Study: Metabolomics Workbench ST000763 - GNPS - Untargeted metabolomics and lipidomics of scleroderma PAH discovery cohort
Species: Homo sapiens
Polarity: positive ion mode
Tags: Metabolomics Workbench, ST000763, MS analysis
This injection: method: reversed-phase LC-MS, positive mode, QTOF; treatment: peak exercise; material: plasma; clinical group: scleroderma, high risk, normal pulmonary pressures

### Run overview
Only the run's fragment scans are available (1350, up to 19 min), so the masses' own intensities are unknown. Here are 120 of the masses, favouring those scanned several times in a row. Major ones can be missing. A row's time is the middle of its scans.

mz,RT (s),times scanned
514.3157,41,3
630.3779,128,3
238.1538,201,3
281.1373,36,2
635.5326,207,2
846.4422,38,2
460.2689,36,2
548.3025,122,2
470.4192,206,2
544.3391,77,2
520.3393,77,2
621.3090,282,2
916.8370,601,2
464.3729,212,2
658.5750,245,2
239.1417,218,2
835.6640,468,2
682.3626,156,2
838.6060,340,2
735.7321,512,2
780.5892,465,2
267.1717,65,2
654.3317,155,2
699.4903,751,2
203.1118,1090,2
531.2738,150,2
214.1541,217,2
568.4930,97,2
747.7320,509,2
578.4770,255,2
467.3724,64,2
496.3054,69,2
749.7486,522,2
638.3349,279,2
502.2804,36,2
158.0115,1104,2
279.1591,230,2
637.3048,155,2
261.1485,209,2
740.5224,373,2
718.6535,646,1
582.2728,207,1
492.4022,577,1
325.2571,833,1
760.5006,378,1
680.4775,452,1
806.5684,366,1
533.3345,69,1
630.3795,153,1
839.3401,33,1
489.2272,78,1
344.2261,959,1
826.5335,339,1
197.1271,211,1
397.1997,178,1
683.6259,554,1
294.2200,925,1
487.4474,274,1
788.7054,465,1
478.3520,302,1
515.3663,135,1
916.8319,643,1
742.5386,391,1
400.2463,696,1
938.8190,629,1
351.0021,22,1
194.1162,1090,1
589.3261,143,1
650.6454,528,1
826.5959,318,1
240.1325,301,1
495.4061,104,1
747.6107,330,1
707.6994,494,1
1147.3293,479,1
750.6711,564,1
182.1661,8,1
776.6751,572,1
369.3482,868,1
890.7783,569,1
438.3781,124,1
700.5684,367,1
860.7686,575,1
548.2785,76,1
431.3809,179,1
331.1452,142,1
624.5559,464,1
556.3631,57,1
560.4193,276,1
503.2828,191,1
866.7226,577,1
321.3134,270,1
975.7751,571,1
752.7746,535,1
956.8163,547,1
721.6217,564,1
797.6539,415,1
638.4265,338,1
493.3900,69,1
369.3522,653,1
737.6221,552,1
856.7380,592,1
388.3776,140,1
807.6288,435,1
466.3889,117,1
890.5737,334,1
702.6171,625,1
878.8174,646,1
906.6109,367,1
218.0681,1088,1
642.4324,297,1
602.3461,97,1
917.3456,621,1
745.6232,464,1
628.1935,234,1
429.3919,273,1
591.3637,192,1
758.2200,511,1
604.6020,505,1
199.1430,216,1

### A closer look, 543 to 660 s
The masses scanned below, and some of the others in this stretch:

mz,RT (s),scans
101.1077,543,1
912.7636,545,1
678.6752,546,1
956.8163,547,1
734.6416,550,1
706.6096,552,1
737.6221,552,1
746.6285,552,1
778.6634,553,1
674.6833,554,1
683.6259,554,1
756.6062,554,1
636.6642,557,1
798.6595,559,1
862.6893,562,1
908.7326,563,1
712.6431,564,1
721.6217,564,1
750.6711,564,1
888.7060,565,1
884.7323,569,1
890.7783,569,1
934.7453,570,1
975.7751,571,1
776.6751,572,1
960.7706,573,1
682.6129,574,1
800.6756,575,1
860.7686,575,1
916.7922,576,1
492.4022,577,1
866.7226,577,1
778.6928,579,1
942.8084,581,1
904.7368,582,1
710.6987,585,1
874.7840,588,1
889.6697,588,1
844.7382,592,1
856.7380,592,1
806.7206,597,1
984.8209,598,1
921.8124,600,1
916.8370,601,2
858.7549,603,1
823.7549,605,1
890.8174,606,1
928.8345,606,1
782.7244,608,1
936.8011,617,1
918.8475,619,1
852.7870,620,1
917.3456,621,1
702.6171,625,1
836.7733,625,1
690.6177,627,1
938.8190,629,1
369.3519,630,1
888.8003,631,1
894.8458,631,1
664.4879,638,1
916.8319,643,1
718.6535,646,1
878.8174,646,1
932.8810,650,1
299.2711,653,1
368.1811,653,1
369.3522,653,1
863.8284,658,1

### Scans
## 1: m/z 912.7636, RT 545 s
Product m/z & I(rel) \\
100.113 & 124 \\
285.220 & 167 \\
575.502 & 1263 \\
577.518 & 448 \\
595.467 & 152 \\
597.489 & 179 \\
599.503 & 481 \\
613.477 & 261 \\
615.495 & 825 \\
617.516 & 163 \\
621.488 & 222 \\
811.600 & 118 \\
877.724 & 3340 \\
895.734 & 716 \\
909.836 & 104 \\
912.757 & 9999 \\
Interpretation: Tentative composition C57H102NO7+.
Assigned peaks:
- 912.757: precursor
- 895.734: C57H99O7+ (NH3 lost)
- 877.724: C57H97O6+ (H2O + NH3 lost)
- 617.516: C39H69O5+
- 615.495: C39H67O5+
- 599.503: C39H67O4+
- 597.489: C39H65O4+
- 577.518: C37H69O4+
- 575.502: C37H67O4+
- 285.220: C20H29O+

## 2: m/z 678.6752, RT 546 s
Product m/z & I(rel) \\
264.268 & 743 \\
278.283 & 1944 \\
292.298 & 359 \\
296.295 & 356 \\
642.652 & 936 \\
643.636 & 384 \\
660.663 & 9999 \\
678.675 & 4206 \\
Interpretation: Tentatively the lipid Cer 44:1;O2 (C44H87NO3, [M+H]+).
Assigned peaks:
- 678.675: precursor
- 660.663: C44H86NO2+ (H2O lost)
- 642.652: C44H84NO+ (2 H2O lost)
- 278.283: C19H36N+
- 264.268: C18H34N+

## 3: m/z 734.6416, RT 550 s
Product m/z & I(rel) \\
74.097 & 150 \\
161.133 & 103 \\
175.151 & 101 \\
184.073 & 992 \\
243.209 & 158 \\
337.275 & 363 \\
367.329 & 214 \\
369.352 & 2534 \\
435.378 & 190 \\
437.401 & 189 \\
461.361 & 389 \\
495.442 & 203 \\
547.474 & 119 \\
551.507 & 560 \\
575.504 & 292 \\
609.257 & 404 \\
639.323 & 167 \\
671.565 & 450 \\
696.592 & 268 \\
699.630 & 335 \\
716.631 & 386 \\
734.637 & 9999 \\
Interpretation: Mass differences fit H2O to 716.631. By mass alone: 74.097 C4H12N+. No confident formula. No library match.

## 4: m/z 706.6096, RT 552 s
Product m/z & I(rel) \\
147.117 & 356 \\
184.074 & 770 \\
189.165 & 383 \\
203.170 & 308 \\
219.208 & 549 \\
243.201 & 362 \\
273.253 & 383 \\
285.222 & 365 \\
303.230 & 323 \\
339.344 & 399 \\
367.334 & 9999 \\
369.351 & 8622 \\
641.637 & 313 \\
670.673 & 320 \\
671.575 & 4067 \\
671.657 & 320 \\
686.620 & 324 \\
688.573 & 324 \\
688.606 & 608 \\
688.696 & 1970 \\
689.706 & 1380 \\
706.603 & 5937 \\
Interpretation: Mass differences fit H2O + NH3 to 671.575. Ranked ion formulas (unconfirmed): C42H80N3O5+ 0.21. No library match.

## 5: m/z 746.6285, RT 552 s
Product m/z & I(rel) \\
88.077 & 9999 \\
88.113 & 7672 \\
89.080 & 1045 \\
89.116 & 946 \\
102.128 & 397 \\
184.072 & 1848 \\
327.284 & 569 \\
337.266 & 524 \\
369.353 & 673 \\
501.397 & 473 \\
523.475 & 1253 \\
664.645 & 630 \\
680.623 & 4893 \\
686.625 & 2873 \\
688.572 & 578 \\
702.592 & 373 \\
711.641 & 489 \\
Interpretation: Composition C46H84NO6+; not identified further. A better scan would help confirm this.

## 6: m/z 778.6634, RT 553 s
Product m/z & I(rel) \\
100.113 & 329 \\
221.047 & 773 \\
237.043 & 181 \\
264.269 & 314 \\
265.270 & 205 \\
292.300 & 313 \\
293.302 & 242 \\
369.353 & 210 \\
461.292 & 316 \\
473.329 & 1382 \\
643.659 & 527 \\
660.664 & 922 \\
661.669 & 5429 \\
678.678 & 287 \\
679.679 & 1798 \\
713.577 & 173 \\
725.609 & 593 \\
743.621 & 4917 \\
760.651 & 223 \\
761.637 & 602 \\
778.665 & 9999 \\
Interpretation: Mass differences fit NH3 to 761.637. By mass alone: 100.113 C6H14N+. No confident formula. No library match.

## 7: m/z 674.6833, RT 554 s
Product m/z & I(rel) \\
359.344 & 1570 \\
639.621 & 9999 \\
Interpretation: Reads as inorganic or metal-containing ion.

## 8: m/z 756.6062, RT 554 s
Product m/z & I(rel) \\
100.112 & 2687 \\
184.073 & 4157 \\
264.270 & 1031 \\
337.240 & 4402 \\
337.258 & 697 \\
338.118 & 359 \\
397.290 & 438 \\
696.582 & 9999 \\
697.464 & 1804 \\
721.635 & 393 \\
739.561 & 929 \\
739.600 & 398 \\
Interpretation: Mass differences fit C2H4O2 to 696.582. By mass alone: 100.112 C6H14N+. No confident formula. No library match.

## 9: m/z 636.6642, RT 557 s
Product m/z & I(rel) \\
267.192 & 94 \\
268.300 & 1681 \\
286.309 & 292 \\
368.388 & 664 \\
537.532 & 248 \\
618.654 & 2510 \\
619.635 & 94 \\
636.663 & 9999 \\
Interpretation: [M+H]+ of C42H85NO2; a weak lead is N-[(2S,3R)-3-hydroxyoctadecan-2-yl]tetracosanamide, CCCCCCCCCCCCCCCCCCCCCCCC(=O)NC(C)C(O)CCCCCCCCCCCCCCC or something close to it.
Assigned peaks:
- 636.663: precursor
- 618.654: C42H84NO+ (H2O lost)
- 368.388: C24H50NO+
- 286.309: C18H40NO+
- 268.300: C18H38N+

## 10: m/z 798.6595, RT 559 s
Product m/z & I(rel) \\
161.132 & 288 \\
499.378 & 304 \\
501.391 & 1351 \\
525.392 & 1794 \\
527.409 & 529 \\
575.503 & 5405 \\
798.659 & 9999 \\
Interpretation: Tentative composition C50H88NO6+.
Assigned peaks:
- 798.659: precursor
- 575.503: C37H67O4+
- 527.409: C34H55O4+
- 525.392: C34H53O4+
- 501.391: C32H53O4+
- 499.378: C32H51O4+
- 161.132: C12H17+

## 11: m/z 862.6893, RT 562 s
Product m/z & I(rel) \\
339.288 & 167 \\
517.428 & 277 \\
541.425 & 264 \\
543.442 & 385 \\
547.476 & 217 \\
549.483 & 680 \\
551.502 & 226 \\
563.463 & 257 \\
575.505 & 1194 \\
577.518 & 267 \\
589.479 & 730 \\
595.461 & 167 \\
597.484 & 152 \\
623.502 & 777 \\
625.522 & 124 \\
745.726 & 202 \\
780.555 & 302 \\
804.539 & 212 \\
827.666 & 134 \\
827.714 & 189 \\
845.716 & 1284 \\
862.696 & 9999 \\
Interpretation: Tentative composition C55H92NO6+. Likely class: Glycerolipids.
Assigned peaks:
- 862.696: precursor
- 623.502: C41H67O4+
- 597.484: C39H65O4+
- 595.461: C38H61NO4+•
- 589.479: C37H65O5+
- 577.518: C37H69O4+
- 563.463: C35H63O5+
- 551.502: C35H67O4+
- 549.483: C35H65O4+
- 547.476: C38H61NO+•
- 543.442: C35H59O4+
- 541.425: C35H57O4+
- 517.428: C36H55NO+•
- 339.288: C21H39O3+

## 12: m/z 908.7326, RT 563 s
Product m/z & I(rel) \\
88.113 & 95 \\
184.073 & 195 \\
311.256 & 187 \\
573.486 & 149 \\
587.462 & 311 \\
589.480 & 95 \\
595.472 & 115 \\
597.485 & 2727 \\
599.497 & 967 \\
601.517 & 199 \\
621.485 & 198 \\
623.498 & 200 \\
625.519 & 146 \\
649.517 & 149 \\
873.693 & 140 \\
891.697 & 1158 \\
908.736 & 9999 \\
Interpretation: C57H98NO7+; most likely C57H94O7 as [M+NH4]+. No structure assigned. Likely class: Glycerolipids.
Assigned peaks:
- 908.736: precursor
- 873.693: C57H93O6+ (H2O + NH3 lost)
- 649.517: C43H69O4+
- 625.519: C41H69O4+
- 621.485: C41H65O4+
- 601.517: C39H69O4+
- 597.485: C39H65O4+
- 595.472: C39H63O4+
- 573.486: C37H65O4+
- 311.256: C19H35O3+

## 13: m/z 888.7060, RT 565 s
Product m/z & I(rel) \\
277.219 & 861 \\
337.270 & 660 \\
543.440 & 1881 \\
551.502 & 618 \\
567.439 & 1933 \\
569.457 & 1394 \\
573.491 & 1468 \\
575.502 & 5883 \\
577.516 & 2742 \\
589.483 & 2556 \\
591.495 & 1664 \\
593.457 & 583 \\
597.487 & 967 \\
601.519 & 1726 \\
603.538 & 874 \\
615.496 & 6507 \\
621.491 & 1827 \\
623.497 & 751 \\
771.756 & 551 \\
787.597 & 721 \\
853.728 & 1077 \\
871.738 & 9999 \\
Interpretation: Composition C57H94NO6+; not identified further. Likely class: Glycerolipids.
Assigned peaks:
- 621.491: C41H65O4+
- 615.496: C39H67O5+
- 601.519: C39H69O4+
- 597.487: C39H65O4+
- 593.457: C39H61O4+
- 591.495: C37H67O5+
- 589.483: C37H65O5+
- 577.516: C37H69O4+
- 575.502: C37H67O4+
- 569.457: C37H61O4+
- 567.439: C37H59O4+
- 551.502: C35H67O4+
- 543.440: C35H59O4+

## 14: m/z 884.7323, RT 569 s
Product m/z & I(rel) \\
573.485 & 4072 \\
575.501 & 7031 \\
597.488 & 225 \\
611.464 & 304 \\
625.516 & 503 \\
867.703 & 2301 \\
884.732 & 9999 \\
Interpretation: Tentative composition C55H98NO7+.
Assigned peaks:
- 884.732: precursor
- 867.703: C55H95O7+ (NH3 lost)
- 625.516: C41H69O4+
- 611.464: C39H63O5+
- 575.501: C37H67O4+
- 573.485: C37H65O4+

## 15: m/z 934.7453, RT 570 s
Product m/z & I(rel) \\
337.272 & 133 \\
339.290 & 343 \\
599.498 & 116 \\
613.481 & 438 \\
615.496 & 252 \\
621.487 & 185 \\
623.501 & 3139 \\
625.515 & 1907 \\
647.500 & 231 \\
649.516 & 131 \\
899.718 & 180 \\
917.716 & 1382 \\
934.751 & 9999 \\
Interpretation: C59H100NO7+; most likely C59H96O7 as [M+NH4]+. No structure assigned. Likely class: Glycerolipids.
Assigned peaks:
- 934.751: precursor
- 917.716: C59H97O7+ (NH3 lost)
- 649.516: C43H69O4+
- 647.500: C43H67O4+
- 625.515: C41H69O4+
- 623.501: C41H67O4+
- 621.487: C41H65O4+
- 615.496: C39H67O5+
- 613.481: C39H65O5+
- 339.290: C21H39O3+
- 337.272: C21H37O3+

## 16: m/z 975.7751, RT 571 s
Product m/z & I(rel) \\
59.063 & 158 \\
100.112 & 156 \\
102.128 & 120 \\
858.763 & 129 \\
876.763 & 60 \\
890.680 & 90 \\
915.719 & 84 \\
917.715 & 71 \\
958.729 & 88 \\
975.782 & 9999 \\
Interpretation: Tentative composition C61H103N2O7+. This ion alone may not settle the call.
Assigned peaks:
- 975.782: precursor
- 917.715: C59H97O7+ (C2H6N2 lost)
- 915.719: C58H95N2O6+ (C3H8O lost)
- 890.680: C56H92NO7+ (C5H11N lost)
- 876.763: C57H100N2O4+•
- 858.763: C58H100NO3+ (C3H3NO4 lost)
- 102.128: C6H16N+
- 100.112: C6H14N+

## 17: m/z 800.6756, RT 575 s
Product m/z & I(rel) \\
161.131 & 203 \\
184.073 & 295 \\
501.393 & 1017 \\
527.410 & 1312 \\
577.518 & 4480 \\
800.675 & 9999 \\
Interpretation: Tentative composition C48H91NNaO6+. This ion alone may not settle the call.
Assigned peaks:
- 800.675: precursor
- 501.393: C30H54NaO4+

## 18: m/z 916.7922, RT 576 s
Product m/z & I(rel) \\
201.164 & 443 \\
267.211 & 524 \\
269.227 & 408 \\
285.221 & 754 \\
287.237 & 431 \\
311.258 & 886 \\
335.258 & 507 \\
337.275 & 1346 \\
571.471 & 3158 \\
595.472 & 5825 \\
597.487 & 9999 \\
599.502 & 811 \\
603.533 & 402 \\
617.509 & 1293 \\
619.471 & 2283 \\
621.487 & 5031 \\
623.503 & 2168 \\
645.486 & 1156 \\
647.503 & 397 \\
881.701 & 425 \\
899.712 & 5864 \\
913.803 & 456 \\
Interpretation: Composition C57H106NO7+; not identified further. A better scan would help confirm this.

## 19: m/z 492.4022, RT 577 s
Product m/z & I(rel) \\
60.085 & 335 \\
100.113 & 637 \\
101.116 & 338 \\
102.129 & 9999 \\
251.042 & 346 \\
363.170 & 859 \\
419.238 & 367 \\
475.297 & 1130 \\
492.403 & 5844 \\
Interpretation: By mass alone: 102.129 C6H16N+. Ranked ion formulas (unconfirmed): C30H54NO4+ 0.12. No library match.

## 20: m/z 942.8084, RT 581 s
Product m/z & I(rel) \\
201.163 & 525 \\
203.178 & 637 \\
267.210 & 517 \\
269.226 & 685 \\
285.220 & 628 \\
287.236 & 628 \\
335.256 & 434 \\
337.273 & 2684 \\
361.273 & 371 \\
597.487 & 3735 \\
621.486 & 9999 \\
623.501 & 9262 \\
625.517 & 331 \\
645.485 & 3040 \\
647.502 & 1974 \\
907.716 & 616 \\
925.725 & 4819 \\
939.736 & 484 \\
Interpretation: Composition C57H109NNaO7+; not identified further. This ion alone may not settle the call.

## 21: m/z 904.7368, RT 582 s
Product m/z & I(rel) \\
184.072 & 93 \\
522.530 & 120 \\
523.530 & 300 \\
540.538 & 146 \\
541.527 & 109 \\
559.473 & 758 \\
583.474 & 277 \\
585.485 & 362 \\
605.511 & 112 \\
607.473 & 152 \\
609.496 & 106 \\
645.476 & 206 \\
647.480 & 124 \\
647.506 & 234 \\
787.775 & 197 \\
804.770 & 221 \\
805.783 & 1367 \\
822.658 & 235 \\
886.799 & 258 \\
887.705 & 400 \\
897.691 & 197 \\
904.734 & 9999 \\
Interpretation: Tentative composition C58H98NO6+. Likely class: Glycerolipids. A better scan would help confirm this.
Assigned peaks:
- 904.734: precursor
- 822.658: C52H88NO6+ (C6H10 lost)
- 647.506: C43H67O4+
- 645.476: C42H63NO4+•
- 607.473: C40H63O4+
- 605.511: C38H69O5+
- 585.485: C38H65O4+
- 559.473: C36H63O4+
- 540.538: C34H70NO3+

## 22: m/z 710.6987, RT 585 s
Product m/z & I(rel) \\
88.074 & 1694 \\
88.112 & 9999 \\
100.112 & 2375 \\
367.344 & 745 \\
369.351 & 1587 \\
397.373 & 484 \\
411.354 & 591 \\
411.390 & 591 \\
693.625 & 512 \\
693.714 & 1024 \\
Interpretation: By mass alone: 100.112 C6H14N+, 88.112 C5H14N+. Ranked ion formulas (unconfirmed): C45H92NO4+ 0.17. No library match.

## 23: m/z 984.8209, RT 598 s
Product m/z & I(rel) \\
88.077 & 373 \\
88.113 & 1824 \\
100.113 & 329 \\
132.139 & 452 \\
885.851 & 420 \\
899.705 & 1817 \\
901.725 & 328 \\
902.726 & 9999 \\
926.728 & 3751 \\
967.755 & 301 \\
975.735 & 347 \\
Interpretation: Tentative composition C59H111NNaO8+. This ion alone may not settle the call.
Assigned peaks:
- 132.139: C7H18NO+
- 88.113: C5H14N+

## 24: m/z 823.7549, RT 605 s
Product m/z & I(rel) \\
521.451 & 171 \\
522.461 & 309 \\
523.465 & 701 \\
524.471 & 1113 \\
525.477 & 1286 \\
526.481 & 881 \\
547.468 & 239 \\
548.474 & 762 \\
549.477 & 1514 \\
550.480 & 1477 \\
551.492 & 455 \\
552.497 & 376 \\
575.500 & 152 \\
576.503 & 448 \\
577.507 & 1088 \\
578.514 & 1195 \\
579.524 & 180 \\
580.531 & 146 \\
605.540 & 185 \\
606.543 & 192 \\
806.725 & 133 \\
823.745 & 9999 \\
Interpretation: Tentative composition C50H99N2O6+.
Assigned peaks:
- 823.745: precursor
- 806.725: C50H96NO6+ (NH3 lost)
- 606.543: C38H72NO4+
- 605.540: C38H71NO4+•
- 580.531: C36H70NO4+
- 578.514: C36H68NO4+
- 577.507: C36H67NO4+•
- 575.500: C32H67N2O6+
- 552.497: C34H66NO4+
- 550.480: C34H64NO4+
- 549.477: C34H63NO4+•
- 547.468: C30H63N2O6+
- 526.481: C32H64NO4+
- 521.451: C28H61N2O6+

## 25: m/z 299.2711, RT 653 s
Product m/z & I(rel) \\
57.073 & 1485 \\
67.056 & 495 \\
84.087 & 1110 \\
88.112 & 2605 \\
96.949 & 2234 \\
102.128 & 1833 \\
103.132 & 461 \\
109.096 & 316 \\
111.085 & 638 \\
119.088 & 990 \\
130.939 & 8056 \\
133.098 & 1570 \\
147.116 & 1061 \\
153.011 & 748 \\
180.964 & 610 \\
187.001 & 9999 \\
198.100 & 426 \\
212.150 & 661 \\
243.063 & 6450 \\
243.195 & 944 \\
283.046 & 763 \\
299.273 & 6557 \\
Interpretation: By mass alone: 147.116 C11H15+, 102.128 C6H16N+, 88.112 C5H14N+. No confident formula. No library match.

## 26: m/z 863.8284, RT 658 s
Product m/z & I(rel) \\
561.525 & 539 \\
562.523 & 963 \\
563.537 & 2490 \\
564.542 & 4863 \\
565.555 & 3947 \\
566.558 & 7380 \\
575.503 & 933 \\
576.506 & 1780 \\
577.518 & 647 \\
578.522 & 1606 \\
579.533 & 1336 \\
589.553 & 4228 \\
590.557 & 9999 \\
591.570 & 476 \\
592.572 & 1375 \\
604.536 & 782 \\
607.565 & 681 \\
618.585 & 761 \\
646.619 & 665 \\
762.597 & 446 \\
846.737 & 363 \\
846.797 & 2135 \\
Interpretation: Tentative composition C55H108NO5+. The selected precursor is its M+1 isotope peak.

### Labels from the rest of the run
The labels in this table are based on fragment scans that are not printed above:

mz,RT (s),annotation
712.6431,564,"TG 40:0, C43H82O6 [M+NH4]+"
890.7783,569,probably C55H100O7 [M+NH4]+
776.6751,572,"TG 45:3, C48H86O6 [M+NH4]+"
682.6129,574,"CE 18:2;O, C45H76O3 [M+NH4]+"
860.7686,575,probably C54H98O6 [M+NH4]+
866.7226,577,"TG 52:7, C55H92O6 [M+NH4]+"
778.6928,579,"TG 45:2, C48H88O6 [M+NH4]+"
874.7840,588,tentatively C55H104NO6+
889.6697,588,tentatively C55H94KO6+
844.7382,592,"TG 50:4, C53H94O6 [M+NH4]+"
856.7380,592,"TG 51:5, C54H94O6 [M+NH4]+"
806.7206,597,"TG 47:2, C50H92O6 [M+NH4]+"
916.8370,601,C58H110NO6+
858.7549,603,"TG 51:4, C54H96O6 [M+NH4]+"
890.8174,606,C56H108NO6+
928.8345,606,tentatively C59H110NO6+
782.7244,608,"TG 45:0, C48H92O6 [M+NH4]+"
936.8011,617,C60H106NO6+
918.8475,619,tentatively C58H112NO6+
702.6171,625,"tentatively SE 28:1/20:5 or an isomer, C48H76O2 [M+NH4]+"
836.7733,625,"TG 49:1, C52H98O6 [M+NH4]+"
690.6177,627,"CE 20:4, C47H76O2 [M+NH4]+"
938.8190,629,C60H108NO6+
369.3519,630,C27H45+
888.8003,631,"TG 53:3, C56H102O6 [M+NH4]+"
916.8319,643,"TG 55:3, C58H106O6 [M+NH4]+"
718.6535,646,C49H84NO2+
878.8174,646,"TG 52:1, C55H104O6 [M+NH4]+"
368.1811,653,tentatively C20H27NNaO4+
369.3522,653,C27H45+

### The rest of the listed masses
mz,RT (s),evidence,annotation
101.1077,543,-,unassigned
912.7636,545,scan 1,tentatively C57H102NO7+
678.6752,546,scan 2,"tentatively Cer 44:1;O2, C44H87NO3 [M+H]+"
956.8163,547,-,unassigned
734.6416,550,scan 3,unassigned
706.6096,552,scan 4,unassigned
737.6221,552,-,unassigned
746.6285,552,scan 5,probably C46H84NO6+
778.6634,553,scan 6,unassigned
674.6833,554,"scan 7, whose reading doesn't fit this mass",unassigned
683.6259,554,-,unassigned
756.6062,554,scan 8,unassigned
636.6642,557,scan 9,"tentatively N-[(2S,3R)-3-hydroxyoctadecan-2-yl]tetracosanamide or an isomer, C42H85NO2 [M+H]+"
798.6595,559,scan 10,tentatively C50H88NO6+
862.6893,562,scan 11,tentatively C55H92NO6+
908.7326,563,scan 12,probably C57H94O7 [M+NH4]+
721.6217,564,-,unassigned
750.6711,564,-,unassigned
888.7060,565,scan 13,C57H94NO6+
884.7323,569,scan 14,tentatively C55H98NO7+
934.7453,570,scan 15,probably C59H96O7 [M+NH4]+
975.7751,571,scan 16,tentatively C61H103N2O7+
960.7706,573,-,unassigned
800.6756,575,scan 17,tentatively C48H91NNaO6+
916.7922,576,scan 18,probably C57H106NO7+
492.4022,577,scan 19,unassigned
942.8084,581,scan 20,probably C57H109NNaO7+
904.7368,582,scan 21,tentatively C58H98NO6+
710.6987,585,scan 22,unassigned
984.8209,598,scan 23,tentatively C59H111NNaO8+
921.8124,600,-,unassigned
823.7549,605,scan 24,tentatively C50H99N2O6+
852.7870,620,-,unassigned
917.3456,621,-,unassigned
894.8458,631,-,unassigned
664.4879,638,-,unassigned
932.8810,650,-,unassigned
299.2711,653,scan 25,unassigned
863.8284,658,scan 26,perhaps an isotope peak of C55H108NO5+